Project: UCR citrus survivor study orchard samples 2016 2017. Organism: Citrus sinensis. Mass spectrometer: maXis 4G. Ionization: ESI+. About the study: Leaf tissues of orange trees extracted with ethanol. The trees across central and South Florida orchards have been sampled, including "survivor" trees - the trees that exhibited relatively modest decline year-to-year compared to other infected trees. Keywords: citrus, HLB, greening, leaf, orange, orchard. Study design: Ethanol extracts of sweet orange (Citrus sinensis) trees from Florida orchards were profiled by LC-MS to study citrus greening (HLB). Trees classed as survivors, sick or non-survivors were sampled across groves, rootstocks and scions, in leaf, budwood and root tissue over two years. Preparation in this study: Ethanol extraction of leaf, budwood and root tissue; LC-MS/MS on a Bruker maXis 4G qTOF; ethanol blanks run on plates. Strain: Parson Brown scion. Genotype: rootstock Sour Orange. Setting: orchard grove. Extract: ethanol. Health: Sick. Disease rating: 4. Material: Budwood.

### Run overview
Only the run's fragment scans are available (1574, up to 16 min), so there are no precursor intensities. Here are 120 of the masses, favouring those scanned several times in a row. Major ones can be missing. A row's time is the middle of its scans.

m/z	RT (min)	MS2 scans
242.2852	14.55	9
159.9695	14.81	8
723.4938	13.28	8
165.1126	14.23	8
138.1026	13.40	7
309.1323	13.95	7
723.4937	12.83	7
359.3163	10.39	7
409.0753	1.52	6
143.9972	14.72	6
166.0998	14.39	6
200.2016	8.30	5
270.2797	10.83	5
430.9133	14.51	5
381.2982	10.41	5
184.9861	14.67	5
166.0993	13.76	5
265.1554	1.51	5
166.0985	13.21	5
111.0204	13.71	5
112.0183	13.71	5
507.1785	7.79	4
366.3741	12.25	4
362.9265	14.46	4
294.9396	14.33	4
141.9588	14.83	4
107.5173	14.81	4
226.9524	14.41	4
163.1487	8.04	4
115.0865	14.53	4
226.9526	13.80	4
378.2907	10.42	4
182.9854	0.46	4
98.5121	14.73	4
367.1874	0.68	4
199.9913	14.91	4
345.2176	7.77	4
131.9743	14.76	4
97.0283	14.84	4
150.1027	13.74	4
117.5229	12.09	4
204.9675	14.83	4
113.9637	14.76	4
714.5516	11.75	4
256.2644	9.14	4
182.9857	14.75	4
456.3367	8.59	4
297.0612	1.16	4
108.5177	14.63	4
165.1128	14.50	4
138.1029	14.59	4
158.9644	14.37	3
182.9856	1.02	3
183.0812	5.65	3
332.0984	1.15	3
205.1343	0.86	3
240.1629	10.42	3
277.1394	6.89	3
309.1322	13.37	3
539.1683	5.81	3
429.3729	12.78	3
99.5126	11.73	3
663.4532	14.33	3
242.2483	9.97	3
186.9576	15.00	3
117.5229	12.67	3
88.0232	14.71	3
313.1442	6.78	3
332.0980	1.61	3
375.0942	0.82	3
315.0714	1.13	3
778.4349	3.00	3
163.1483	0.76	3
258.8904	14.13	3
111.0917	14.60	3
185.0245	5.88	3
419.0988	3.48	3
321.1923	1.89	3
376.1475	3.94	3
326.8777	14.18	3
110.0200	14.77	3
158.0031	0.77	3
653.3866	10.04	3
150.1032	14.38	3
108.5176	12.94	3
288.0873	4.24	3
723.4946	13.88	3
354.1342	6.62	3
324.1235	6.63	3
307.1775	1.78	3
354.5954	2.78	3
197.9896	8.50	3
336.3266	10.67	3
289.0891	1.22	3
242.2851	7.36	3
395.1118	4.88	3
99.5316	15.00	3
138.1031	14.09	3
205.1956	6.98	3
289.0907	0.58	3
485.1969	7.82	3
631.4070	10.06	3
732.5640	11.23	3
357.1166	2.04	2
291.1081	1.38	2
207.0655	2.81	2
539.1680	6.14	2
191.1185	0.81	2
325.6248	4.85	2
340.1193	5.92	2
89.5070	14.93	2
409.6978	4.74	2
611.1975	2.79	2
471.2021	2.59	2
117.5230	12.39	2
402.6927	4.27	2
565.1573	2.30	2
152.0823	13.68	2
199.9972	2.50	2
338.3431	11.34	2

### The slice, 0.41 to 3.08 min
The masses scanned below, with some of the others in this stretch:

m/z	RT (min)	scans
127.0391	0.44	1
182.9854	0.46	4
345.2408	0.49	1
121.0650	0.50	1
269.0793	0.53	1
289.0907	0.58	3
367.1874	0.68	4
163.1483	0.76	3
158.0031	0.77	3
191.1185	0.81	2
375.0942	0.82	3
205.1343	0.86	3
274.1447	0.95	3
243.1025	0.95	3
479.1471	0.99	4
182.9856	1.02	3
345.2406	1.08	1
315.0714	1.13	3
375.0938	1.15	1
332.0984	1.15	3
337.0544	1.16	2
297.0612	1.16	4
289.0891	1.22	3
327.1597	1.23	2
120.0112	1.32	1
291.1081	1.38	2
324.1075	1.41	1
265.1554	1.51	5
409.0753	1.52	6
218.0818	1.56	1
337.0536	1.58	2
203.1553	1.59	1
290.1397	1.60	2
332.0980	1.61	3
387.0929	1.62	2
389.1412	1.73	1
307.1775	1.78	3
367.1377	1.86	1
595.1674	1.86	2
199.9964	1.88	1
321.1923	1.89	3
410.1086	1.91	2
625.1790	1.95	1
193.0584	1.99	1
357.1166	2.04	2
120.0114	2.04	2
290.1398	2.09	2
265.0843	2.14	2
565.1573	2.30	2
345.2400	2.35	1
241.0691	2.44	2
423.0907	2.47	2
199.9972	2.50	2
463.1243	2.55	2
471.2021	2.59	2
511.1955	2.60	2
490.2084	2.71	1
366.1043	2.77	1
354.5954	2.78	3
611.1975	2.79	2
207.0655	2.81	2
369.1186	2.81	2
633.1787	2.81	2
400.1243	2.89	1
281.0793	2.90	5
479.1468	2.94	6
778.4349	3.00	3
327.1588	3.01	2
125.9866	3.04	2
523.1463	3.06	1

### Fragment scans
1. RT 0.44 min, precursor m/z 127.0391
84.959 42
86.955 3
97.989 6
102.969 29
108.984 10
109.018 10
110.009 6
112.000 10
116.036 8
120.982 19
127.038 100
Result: Likely inorganic or metal-containing ion.

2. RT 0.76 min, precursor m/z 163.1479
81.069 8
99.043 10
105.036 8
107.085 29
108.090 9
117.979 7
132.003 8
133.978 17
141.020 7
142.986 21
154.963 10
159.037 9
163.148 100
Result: Best ion formula, uncertain: C12H19+.

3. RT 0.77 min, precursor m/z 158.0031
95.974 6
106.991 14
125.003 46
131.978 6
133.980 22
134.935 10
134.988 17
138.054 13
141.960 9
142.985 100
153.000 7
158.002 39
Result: Likely inorganic or metal-containing ion.

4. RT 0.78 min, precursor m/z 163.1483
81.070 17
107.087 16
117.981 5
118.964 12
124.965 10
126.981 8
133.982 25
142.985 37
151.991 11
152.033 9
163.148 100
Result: Best ion formula, uncertain: C12H19+. The call may need more than this one scan.

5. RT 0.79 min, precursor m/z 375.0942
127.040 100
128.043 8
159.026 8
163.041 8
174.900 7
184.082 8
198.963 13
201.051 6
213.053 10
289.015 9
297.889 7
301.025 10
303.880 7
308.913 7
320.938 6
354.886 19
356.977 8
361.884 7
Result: Best ion formula, uncertain: C15H19O11+. A better scan would help confirm this.
Assigned peaks:
  213.053 = C13H9O3+
  127.040 = C6H7O3+

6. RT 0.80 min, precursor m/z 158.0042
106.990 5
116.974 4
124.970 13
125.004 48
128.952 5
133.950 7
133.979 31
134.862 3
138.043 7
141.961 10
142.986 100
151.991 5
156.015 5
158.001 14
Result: Likely inorganic or metal-containing ion.

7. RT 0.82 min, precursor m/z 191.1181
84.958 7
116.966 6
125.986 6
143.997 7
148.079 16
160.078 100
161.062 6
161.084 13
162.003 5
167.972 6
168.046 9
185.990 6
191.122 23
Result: Composition C11H15N2O+; not identified further. A better scan would help confirm this. Much of the strong signal is not assigned to this ion.

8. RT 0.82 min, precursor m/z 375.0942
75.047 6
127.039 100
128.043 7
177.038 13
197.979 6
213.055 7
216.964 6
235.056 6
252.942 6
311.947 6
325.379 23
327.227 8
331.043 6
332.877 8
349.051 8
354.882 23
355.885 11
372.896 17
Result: Best ion formula, uncertain: C15H19O11+. A better scan would help confirm this.
Assigned peaks:
  213.055 = C13H9O3+
  177.038 = C6H9O6+
  127.039 = C6H7O3+

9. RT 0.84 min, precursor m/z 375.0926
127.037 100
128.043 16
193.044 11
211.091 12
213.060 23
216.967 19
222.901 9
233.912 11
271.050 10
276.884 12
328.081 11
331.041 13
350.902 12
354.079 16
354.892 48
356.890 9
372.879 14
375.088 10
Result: Best ion formula, uncertain: C15H19O11+. A better scan would help confirm this. Much of the strong signal is not assigned to this ion.

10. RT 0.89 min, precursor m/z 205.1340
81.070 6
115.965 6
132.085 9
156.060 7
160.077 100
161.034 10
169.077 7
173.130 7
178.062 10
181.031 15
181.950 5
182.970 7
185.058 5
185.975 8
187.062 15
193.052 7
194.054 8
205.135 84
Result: C12H17N2O+; most likely C12H16N2O as [M+H]+. No structure assigned. Class: Indoles and derivatives. A better scan would help confirm this.
Ranked candidates for C12H16N2O [M+H]+:
  Bufotenine, CN(C)CCc1c[nH]c2ccc(O)cc12, p=26%
  Psilocin, CN(C)CCc1c[nH]c2cccc(O)c12, p=8%
  none of these, p=66%
Assigned peaks:
  205.135 = C12H17N2O+ precursor
  160.077 = C10H10NO+ (loss of C2H7N)
  81.070 = C6H9+

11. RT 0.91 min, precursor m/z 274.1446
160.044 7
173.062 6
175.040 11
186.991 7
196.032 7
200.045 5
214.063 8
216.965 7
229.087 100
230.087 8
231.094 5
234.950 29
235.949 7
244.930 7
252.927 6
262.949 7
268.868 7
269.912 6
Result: Best ion formula, uncertain: C16H20NO3+. A better scan would help confirm this.
Assigned peaks:
  229.087 = C14H13O3+ (loss of C2H7N)
  175.040 = C10H7O3+ (loss of C6H13N)

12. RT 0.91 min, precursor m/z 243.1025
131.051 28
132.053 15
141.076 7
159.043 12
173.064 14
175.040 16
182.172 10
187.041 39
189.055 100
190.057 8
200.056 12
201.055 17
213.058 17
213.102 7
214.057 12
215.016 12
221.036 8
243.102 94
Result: Composition C15H15O3+; not identified further.

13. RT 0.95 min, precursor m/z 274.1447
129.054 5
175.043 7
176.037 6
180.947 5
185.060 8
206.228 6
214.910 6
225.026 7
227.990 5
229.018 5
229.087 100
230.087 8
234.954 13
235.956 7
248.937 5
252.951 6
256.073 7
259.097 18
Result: Best ion formula, uncertain: C16H20NO3+. A better scan would help confirm this.
Assigned peaks:
  229.087 = C14H13O3+ (loss of C2H7N)
  185.060 = C12H9O2+ (loss of C4H11NO)
  129.054 = C6H9O3+

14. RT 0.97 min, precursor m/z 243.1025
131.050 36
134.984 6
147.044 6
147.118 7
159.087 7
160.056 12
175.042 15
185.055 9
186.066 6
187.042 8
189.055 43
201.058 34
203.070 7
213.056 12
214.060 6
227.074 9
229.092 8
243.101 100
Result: Composition C15H15O3+; not identified further.

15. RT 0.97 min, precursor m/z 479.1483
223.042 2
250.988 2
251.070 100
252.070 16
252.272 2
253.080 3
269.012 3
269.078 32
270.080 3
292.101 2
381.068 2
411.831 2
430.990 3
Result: Best ion formula, uncertain: C28H24NaO6+. A better scan would help confirm this.
Assigned peaks:
  251.070 = C16H11O3+

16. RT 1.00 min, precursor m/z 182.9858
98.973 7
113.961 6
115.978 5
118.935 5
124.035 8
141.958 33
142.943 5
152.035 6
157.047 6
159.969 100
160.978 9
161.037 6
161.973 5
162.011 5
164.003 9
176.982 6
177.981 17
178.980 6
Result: Likely inorganic or metal-containing ion.

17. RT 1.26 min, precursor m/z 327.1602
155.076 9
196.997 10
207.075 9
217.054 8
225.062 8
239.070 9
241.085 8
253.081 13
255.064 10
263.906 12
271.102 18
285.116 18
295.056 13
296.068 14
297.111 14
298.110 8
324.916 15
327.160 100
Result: Best ion formula, uncertain: C20H23O4+.

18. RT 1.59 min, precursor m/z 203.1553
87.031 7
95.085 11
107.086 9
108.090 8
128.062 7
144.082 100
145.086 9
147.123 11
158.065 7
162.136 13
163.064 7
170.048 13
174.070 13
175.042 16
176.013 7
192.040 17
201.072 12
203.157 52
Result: Neutral losses: C3H9N to 144.082. Low-mass fragments fit 107.086 C8H11+. Candidate ion formulas, none certain: C13H19N2+ 0.25.

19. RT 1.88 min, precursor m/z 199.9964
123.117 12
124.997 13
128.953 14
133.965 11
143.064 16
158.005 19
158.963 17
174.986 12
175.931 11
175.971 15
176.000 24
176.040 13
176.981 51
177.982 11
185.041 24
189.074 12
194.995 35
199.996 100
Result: Unassigned.

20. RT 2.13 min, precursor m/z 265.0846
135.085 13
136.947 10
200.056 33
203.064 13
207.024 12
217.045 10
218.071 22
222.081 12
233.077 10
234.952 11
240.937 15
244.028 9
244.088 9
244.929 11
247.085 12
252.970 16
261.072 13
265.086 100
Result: Best ion formula, uncertain: C15H14NaO3+. This ion alone may not settle the call. Much of the strong signal is not assigned to this ion.

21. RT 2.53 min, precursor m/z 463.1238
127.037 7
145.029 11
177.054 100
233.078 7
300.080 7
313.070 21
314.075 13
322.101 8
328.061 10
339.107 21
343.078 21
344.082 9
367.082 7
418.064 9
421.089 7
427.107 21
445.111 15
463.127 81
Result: Best ion formula, uncertain: C22H23O11+.
Assigned peaks:
  463.127 = C22H23O11+ precursor
  445.111 = C22H21O10+ (loss of H2O)
  367.082 = C20H15O7+
  343.078 = C18H15O7+
  339.107 = C16H19O8+
  313.070 = C17H13O6+
  177.054 = C10H9O3+
  145.029 = C9H5O2+

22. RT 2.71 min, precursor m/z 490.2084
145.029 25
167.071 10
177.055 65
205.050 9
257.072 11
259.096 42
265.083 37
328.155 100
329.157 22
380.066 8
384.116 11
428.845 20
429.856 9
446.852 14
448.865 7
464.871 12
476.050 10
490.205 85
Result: C25H32NO9+; most likely C25H31NO9 as [M+H]+. No structure assigned. A better scan would help confirm this.
Assigned peaks:
  490.205 = C25H32NO9+ precursor
  328.155 = C19H22NO4+
  265.083 = C17H13O3+
  259.096 = C15H15O4+
  205.050 = C11H9O4+
  177.055 = C10H9O3+
  167.071 = C9H11O3+
  145.029 = C9H5O2+

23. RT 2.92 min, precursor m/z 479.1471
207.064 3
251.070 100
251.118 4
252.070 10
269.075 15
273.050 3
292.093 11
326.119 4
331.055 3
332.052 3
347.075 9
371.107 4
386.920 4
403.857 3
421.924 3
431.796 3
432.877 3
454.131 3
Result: Composition C28H24NaO6+; not identified further. A better scan would help confirm this.

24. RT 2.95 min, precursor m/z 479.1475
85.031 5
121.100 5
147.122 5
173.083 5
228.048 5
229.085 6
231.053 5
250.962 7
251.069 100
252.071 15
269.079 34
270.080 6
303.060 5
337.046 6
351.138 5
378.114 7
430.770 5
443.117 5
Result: Composition C28H24NaO6+; not identified further. A better scan would help confirm this.
Assigned peaks:
  303.060 = C17H12NaO4+
  121.100 = C9H13+

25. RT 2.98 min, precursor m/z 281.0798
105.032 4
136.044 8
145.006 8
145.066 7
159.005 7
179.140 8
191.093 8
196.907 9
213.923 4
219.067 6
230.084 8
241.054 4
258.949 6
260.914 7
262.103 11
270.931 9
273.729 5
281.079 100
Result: Best ion formula, uncertain: C15H14NaO4+. This ion alone may not settle the call.

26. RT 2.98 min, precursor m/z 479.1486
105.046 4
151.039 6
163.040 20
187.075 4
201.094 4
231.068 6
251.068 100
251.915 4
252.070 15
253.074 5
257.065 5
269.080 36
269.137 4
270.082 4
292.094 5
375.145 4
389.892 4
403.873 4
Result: Composition C28H24NaO6+; not identified further. A better scan would help confirm this.
Assigned peaks:
  187.075 = C12H11O2+
  163.040 = C9H7O3+
  151.039 = C8H7O3+

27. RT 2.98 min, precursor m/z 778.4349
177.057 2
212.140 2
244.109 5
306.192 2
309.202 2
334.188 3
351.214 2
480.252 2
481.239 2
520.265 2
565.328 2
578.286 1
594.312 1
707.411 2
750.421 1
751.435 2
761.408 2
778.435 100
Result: Neutral losses: NH3 to 761.408.

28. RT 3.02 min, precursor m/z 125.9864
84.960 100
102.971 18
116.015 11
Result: Best ion formula, uncertain: C3H6Cl2N+. A better scan would help confirm this.
Assigned peaks:
  84.960 = CH3Cl2+ (loss of C2H3N)

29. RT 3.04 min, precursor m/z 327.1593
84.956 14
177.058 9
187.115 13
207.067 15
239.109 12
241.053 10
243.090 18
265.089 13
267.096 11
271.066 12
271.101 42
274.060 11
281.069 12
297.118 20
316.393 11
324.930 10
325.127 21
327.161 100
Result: Best ion formula, uncertain: C20H23O4+. A better scan would help confirm this. Much of the strong signal is not assigned to this ion.

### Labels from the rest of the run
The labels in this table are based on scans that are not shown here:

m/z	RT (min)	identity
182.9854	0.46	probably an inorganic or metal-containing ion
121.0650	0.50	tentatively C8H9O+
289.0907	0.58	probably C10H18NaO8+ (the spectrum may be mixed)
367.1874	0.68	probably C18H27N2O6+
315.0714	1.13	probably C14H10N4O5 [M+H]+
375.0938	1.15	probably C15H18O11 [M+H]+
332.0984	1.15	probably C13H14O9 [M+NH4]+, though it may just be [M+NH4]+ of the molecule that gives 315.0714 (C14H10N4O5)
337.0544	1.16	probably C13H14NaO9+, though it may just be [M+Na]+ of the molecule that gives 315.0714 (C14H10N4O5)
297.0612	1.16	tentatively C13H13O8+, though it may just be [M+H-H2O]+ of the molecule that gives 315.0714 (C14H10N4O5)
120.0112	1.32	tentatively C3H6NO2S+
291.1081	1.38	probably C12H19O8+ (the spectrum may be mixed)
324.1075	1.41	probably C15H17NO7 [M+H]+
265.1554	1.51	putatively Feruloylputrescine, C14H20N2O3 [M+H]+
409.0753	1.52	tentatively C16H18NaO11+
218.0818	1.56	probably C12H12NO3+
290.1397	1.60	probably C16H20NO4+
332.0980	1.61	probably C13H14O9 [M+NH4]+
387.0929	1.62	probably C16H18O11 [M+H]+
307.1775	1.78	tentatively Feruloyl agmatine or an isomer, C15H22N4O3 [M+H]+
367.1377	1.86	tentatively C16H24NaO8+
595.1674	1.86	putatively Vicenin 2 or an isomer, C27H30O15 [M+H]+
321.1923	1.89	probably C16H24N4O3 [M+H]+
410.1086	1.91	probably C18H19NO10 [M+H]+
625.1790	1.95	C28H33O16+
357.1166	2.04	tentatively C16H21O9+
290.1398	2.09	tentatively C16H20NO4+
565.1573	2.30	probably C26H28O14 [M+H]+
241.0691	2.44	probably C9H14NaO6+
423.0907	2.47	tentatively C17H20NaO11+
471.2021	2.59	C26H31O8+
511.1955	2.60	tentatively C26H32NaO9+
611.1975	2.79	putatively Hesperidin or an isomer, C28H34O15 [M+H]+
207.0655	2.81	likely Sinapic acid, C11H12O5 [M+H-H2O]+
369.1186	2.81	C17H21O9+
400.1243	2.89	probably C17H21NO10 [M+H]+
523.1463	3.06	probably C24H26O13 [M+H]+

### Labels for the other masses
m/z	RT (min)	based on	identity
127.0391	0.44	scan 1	probably an inorganic or metal-containing ion
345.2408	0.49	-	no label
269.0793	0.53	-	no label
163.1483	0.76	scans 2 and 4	tentatively C12H19+
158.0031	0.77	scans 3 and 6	probably an inorganic or metal-containing ion
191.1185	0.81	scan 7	probably C11H15N2O+ (the spectrum may be mixed)
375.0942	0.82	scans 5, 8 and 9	tentatively C15H19O11+
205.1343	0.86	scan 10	probably C12H16N2O [M+H]+
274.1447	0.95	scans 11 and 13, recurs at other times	tentatively C16H20NO3+ (perhaps background, or a peak's tail)
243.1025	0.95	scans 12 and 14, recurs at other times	probably C15H15O3+ (perhaps background, or a peak's tail)
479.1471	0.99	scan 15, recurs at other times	tentatively C28H24NaO6+ (perhaps background, or a peak's tail)
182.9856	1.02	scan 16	probably an inorganic or metal-containing ion
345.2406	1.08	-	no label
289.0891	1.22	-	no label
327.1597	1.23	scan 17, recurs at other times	tentatively C20H23O4+ (perhaps background, or a peak's tail)
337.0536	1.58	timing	probably [M+Na]+ of the molecule that gives 332.0980 (C13H14O9)
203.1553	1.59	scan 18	no label
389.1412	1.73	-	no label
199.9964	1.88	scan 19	no label
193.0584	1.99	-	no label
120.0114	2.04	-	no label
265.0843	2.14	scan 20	tentatively C15H14NaO3+ (the spectrum may be mixed)
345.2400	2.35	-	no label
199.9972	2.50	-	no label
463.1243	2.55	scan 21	tentatively C22H23O11+
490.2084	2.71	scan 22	probably C25H31NO9 [M+H]+
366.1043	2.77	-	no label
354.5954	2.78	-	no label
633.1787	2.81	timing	probably [M+Na]+ of the molecule that gives 611.1975 (putatively Hesperidin or an isomer)
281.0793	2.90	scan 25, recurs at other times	tentatively C15H14NaO4+ (perhaps background, or a peak's tail)
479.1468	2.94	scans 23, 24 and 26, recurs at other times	probably C28H24NaO6+ (perhaps background, or a peak's tail)
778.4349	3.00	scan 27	no label
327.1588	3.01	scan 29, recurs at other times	tentatively C20H23O4+ (the spectrum may be mixed) (perhaps background, or a peak's tail)
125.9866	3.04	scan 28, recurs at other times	tentatively C3H6Cl2N+ (perhaps background, or a peak's tail)

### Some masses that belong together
- At 1.61 min, 2 masses probably come from one molecule, C13H14O9: 332.0980 [M+NH4]+ and 337.0536 [M+Na]+.
- At 2.79 min, 2 masses probably come from one molecule, putatively Hesperidin or an isomer (C28H34O15): 611.1975 [M+H]+ and 633.1787 [M+Na]+.